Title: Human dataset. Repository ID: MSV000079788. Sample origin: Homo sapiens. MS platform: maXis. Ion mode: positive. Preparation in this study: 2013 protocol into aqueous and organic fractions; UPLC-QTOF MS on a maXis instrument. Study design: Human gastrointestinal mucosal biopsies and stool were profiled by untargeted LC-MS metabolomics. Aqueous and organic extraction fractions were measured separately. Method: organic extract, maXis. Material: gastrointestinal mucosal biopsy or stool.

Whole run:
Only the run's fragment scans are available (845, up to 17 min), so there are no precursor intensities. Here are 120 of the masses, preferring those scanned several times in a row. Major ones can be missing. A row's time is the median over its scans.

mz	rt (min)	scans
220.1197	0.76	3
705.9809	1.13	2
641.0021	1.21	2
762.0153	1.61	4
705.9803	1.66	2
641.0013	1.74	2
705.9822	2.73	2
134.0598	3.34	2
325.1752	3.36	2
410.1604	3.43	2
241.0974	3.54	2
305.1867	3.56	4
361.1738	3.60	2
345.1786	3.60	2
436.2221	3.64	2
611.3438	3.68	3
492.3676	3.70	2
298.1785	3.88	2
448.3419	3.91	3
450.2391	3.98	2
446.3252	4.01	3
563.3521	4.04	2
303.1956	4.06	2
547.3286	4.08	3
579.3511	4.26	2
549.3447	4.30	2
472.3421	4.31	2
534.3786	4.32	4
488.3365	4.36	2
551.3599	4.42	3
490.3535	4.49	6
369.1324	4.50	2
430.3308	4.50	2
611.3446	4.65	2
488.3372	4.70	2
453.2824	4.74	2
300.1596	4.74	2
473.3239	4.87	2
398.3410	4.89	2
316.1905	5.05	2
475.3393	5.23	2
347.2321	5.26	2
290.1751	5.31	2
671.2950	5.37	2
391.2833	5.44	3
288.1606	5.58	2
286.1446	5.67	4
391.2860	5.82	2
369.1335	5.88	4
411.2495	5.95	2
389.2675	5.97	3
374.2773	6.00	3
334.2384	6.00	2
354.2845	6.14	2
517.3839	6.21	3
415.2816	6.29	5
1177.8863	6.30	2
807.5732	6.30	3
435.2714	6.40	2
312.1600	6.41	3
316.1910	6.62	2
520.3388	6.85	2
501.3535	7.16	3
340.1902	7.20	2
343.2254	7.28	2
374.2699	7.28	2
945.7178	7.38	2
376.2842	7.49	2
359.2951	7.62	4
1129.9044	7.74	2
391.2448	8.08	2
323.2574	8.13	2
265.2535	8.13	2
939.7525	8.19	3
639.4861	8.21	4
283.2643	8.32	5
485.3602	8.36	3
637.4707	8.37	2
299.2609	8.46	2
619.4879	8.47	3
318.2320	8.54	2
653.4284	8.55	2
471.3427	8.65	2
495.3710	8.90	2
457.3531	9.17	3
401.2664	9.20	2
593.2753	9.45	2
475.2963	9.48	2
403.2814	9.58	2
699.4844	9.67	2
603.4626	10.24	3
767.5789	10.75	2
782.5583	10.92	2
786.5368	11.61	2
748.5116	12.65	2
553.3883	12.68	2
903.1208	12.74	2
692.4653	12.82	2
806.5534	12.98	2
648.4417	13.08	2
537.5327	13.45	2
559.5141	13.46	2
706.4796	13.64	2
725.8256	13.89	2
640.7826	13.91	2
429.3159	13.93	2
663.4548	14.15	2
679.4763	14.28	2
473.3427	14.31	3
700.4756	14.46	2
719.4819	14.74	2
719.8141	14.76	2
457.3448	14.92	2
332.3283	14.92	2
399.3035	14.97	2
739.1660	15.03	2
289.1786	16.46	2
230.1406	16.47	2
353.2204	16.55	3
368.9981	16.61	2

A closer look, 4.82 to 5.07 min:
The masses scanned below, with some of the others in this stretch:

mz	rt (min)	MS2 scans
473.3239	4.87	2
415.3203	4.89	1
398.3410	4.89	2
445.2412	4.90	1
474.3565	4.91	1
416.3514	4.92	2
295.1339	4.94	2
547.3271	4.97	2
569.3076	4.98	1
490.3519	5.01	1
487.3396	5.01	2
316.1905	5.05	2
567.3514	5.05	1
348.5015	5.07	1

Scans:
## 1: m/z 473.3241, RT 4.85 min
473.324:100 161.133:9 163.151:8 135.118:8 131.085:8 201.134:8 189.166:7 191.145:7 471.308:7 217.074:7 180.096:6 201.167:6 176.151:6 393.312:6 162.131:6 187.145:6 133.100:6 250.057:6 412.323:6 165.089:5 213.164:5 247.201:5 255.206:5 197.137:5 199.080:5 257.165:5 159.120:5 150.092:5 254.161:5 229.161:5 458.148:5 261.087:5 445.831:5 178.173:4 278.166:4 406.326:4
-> Tentative composition C29H45O5+. This scan alone may not settle the call.

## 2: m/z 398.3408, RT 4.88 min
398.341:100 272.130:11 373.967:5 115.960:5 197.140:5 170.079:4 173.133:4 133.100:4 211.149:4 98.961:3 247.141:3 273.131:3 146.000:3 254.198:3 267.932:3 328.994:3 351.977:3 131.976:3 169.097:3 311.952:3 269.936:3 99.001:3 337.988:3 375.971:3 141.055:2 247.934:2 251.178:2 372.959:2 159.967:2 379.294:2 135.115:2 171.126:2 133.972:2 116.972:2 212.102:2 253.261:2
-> Composition C27H44NO+; not identified further. Another ion of the same compound would help confirm this.

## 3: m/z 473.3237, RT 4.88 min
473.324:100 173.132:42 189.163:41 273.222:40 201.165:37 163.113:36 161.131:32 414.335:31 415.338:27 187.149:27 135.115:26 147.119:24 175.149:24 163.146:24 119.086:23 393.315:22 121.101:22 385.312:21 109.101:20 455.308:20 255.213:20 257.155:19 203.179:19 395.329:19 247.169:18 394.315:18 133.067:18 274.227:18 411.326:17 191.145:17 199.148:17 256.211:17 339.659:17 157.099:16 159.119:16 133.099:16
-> Tentative composition C29H45O5+.
Assigned peaks: 473.324 C29H45O5+ precursor | 411.326 C28H43O2+ (CH2O3 lost) | 395.329 C28H43O+ (CH2O4 lost) | 393.315 C28H41O+ (CH4O4 lost) | 385.312 C26H41O2+ (C3H4O3 lost) | 273.222 C19H29O+ | 257.155 C17H21O2+ | 255.213 C19H27+ | 247.169 C16H23O2+ | 203.179 C15H23+ | 201.165 C15H21+ | 199.148 C15H19+ | 191.145 C13H19O+ | 189.163 C14H21+ | 187.149 C14H19+ | 175.149 C13H19+ | 173.132 C13H17+ | 163.146 C12H19+ | 163.113 C11H15O+ | 161.131 C12H17+ | 135.115 C10H15+ | 121.101 C9H13+ | 119.086 C9H11+ | 109.101 C8H13+

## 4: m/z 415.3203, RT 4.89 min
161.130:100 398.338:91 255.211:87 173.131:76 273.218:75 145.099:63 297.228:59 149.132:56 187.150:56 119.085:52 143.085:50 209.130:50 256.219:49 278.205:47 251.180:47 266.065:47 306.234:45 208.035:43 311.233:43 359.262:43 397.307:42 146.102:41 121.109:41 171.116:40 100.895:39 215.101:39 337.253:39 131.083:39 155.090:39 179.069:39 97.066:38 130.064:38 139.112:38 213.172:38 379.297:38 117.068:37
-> Tentative composition C27H43O3+. Some main peaks are unassigned, so the spectrum may be mixed.

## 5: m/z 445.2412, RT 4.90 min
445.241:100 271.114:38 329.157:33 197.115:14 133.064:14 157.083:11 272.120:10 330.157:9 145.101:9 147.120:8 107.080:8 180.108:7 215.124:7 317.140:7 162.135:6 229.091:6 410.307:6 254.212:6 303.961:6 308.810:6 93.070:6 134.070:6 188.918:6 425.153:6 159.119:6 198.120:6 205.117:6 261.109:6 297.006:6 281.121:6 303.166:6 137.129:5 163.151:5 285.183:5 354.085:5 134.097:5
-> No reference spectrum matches. No formula scored well. Small ions: 134.097 C9H12N+, 107.080 C3H11N2O2+, 93.070 C7H9+.

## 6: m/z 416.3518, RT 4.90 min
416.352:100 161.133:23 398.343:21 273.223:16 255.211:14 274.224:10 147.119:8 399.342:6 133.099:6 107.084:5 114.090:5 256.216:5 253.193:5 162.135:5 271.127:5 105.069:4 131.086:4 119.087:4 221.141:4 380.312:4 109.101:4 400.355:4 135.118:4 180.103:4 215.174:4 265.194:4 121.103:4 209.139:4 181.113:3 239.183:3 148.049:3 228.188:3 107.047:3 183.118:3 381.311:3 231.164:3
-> [M+H]+ of C27H45NO2; best candidate, uncertain: Tomatidine, CC1CCC2(NC1)OC1CC3C4CCC5CC(O)CCC5(C)C4CCC3(C)C1C2C. Likely class: Steroids and steroid derivatives.
Assigned peaks: 416.352 C27H46NO2+ precursor | 398.343 C27H44NO+ (H2O lost) | 381.311 C27H41O+ (H2O + NH3 lost) | 273.223 C19H29O+ (C8H17NO lost) | 255.211 C19H27+ (C8H19NO2 lost) | 183.118 C14H15+ | 180.103 C10H14NO2+ | 161.133 C12H17+ | 135.118 C10H15+ | 131.086 C10H11+ | 114.090 C6H12NO+ | 109.101 C8H13+ | 105.069 C8H9+
Ranked candidates for C27H45NO2 [M+H]+: Tomatidine, CC1CCC2(NC1)OC1CC3C4CCC5CC(O)CCC5(C)C4CCC3(C)C1C2C 0.58 | Teinemine, CC1CCC(C(C)C2C(O)CC3C4CC=C5CC(O)CCC5(C)C4CCC32C)NC1 0.06 | C=C(CN)CCC1OC2CC3C4CCC5CC(O)CCC5(C)C4CCC3(C)C2C1C 0.05 | not listed 0.31

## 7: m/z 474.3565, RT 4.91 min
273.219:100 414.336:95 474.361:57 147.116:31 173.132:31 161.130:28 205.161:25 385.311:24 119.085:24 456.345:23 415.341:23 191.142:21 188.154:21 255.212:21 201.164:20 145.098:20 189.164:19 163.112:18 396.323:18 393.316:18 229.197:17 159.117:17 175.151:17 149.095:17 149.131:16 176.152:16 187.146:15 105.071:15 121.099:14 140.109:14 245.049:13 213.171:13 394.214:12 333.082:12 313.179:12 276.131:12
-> Tentative composition C29H48NO4+.
Assigned peaks: 474.361 C29H48NO4+ precursor | 456.345 C29H46NO3+ (H2O lost) | 414.336 C27H44NO2+ (C2H4O2 lost) | 396.323 C27H42NO+ (C2H6O3 lost) | 393.316 C28H41O+ | 385.311 C26H41O2+ (C3H7NO2 lost) | 273.219 C19H29O+ | 255.212 C19H27+ | 201.164 C15H21+ | 191.142 C13H19O+ | 189.164 C14H21+ | 173.132 C13H17+ | 163.112 C11H15O+ | 159.117 C12H15+ | 149.131 C11H17+ | 149.095 C10H13O+ | 147.116 C11H15+ | 119.085 C9H11+

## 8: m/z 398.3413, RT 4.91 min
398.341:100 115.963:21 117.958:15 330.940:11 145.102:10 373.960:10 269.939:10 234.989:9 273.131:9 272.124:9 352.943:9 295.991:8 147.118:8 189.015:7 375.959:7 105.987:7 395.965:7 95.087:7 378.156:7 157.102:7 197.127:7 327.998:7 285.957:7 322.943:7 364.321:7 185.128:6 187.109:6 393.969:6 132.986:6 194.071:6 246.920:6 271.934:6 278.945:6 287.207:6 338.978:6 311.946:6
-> Composition C27H44NO+; not identified further. Another ion of the same compound would help confirm this.

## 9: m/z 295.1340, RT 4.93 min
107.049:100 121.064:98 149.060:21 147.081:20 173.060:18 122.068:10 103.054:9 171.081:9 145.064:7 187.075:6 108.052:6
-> C19H19O3+; most likely C19H18O3 as [M+H]+. No structure assigned.
Assigned peaks: 187.075 C12H11O2+ (C7H8O lost) | 173.060 C11H9O2+ (C8H10O lost) | 171.081 C12H11O+ (C7H8O2 lost) | 149.060 C9H9O2+ (C10H10O lost) | 147.081 C10H11O+ (C9H8O2 lost) | 145.064 C10H9O+ (C9H10O2 lost) | 121.064 C8H9O+ (C11H10O2 lost) | 107.049 C7H7O+ (C12H12O2 lost) | 103.054 C8H7+ (C11H12O3 lost)

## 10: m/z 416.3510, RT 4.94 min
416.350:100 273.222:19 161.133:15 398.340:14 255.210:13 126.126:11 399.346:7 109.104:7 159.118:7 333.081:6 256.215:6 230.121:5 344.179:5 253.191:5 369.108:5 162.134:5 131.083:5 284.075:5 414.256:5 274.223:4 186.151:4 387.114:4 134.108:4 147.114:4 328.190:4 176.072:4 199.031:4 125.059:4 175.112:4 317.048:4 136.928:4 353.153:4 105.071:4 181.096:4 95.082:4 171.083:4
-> [M+H]+ of C27H45NO2; best candidate, uncertain: Tomatidine, CC1CCC2(NC1)OC1CC3C4CCC5CC(O)CCC5(C)C4CCC3(C)C1C2C.

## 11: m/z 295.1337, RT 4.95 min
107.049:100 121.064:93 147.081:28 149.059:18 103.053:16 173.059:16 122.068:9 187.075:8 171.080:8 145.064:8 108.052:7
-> C19H19O3+; most likely C19H18O3 as [M+H]+. No structure assigned.
Assigned peaks: 187.075 C12H11O2+ (C7H8O lost) | 173.059 C11H9O2+ (C8H10O lost) | 171.080 C12H11O+ (C7H8O2 lost) | 149.059 C9H9O2+ (C10H10O lost) | 147.081 C10H11O+ (C9H8O2 lost) | 145.064 C10H9O+ (C9H10O2 lost) | 121.064 C8H9O+ (C11H10O2 lost) | 107.049 C7H7O+ (C12H12O2 lost) | 103.053 C8H7+ (C11H12O3 lost)

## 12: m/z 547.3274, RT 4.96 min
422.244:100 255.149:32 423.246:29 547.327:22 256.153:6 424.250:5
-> C32H43N4O4+; most likely C32H42N4O4 as [M+H]+. No structure assigned. Likely class: Tetrapyrroles and derivatives.
Assigned peaks: 547.327 C32H43N4O4+ precursor | 255.149 C16H19N2O+

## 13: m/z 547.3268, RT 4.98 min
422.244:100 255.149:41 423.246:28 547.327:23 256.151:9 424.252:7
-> C32H43N4O4+; most likely C32H42N4O4 as [M+H]+. No structure assigned. Likely class: Tetrapyrroles and derivatives.
Assigned peaks: 547.327 C32H43N4O4+ precursor | 255.149 C16H19N2O+

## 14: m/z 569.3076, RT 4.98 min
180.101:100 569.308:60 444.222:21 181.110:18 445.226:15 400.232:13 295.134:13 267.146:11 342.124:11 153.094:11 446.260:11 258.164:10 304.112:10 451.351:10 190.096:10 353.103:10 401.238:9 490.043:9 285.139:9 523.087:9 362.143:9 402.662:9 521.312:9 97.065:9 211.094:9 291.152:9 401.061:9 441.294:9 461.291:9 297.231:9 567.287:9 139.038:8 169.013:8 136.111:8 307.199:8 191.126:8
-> Elutes with scan 12, and the two masses fit one molecule, C32H42N4O4, as [M+H]+ there and [M+Na]+ here. The ion is then C32H42N4NaO4+.
Assigned peaks: 569.308 C32H42N4NaO4+ precursor | 444.222 C25H31N3NaO3+ (C7H11NO lost) | 401.238 C21H34N2NaO4+ (C11H8N2 lost) | 362.143 C19H21N3NaO3+ | 353.103 C19H14N4NaO2+ | 304.112 C23H14N+ | 295.134 C19H19O3+ | 136.111 C9H14N+ | 97.065 C6H9O+

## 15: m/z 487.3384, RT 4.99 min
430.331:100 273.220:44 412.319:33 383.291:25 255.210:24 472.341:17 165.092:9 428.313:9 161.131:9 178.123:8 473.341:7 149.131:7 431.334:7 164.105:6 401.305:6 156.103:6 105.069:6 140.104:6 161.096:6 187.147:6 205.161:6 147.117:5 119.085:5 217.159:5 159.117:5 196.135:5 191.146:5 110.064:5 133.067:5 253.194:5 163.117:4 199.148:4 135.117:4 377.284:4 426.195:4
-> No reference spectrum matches. No formula scored well. Small ions: 159.117 C12H15+, 156.103 C8H14NO2+, 147.117 C11H15+.

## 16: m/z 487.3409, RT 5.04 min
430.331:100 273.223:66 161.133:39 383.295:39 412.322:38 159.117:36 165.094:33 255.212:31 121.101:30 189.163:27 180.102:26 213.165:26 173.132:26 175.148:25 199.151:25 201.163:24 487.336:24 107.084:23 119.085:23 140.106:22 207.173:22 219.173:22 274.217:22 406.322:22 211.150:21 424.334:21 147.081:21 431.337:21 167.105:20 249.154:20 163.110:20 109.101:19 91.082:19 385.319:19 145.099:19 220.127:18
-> Tentative composition C30H47O5+.
Assigned peaks: 487.336 C30H47O5+ precursor | 383.295 C26H39O2+ (C4H8O3 lost) | 273.223 C19H29O+ | 255.212 C19H27+ | 219.173 C15H23O+ | 213.165 C16H21+ | 211.150 C16H19+ | 207.173 C14H23O+ | 201.163 C15H21+ | 189.163 C14H21+ | 175.148 C13H19+ | 173.132 C13H17+ | 163.110 C11H15O+ | 161.133 C12H17+ | 159.117 C12H15+ | 147.081 C10H11O+ | 121.101 C9H13+ | 119.085 C9H11+ | 109.101 C8H13+ | 107.084 C8H11+

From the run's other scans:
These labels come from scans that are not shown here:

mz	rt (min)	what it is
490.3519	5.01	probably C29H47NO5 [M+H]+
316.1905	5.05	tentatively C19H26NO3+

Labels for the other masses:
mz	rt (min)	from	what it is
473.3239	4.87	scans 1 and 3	tentatively C29H45O5+
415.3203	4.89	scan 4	tentatively C27H43O3+ (the spectrum may be mixed)
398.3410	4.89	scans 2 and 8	probably C27H44NO+
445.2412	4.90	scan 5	unknown
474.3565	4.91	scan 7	tentatively C29H48NO4+
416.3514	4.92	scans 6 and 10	tentatively Tomatidine, C27H45NO2 [M+H]+
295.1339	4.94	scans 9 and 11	probably C19H18O3 [M+H]+
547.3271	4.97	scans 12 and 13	probably C32H42N4O4 [M+H]+
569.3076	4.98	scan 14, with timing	probably [M+Na]+ of the molecule that gives 547.3271 (C32H42N4O4)
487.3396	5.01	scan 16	tentatively C30H47O5+
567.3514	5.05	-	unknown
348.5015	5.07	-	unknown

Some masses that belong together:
- At 4.97 min, 2 masses probably come from one molecule, C32H42N4O4: 547.3271 [M+H]+ and 569.3076 [M+Na]+.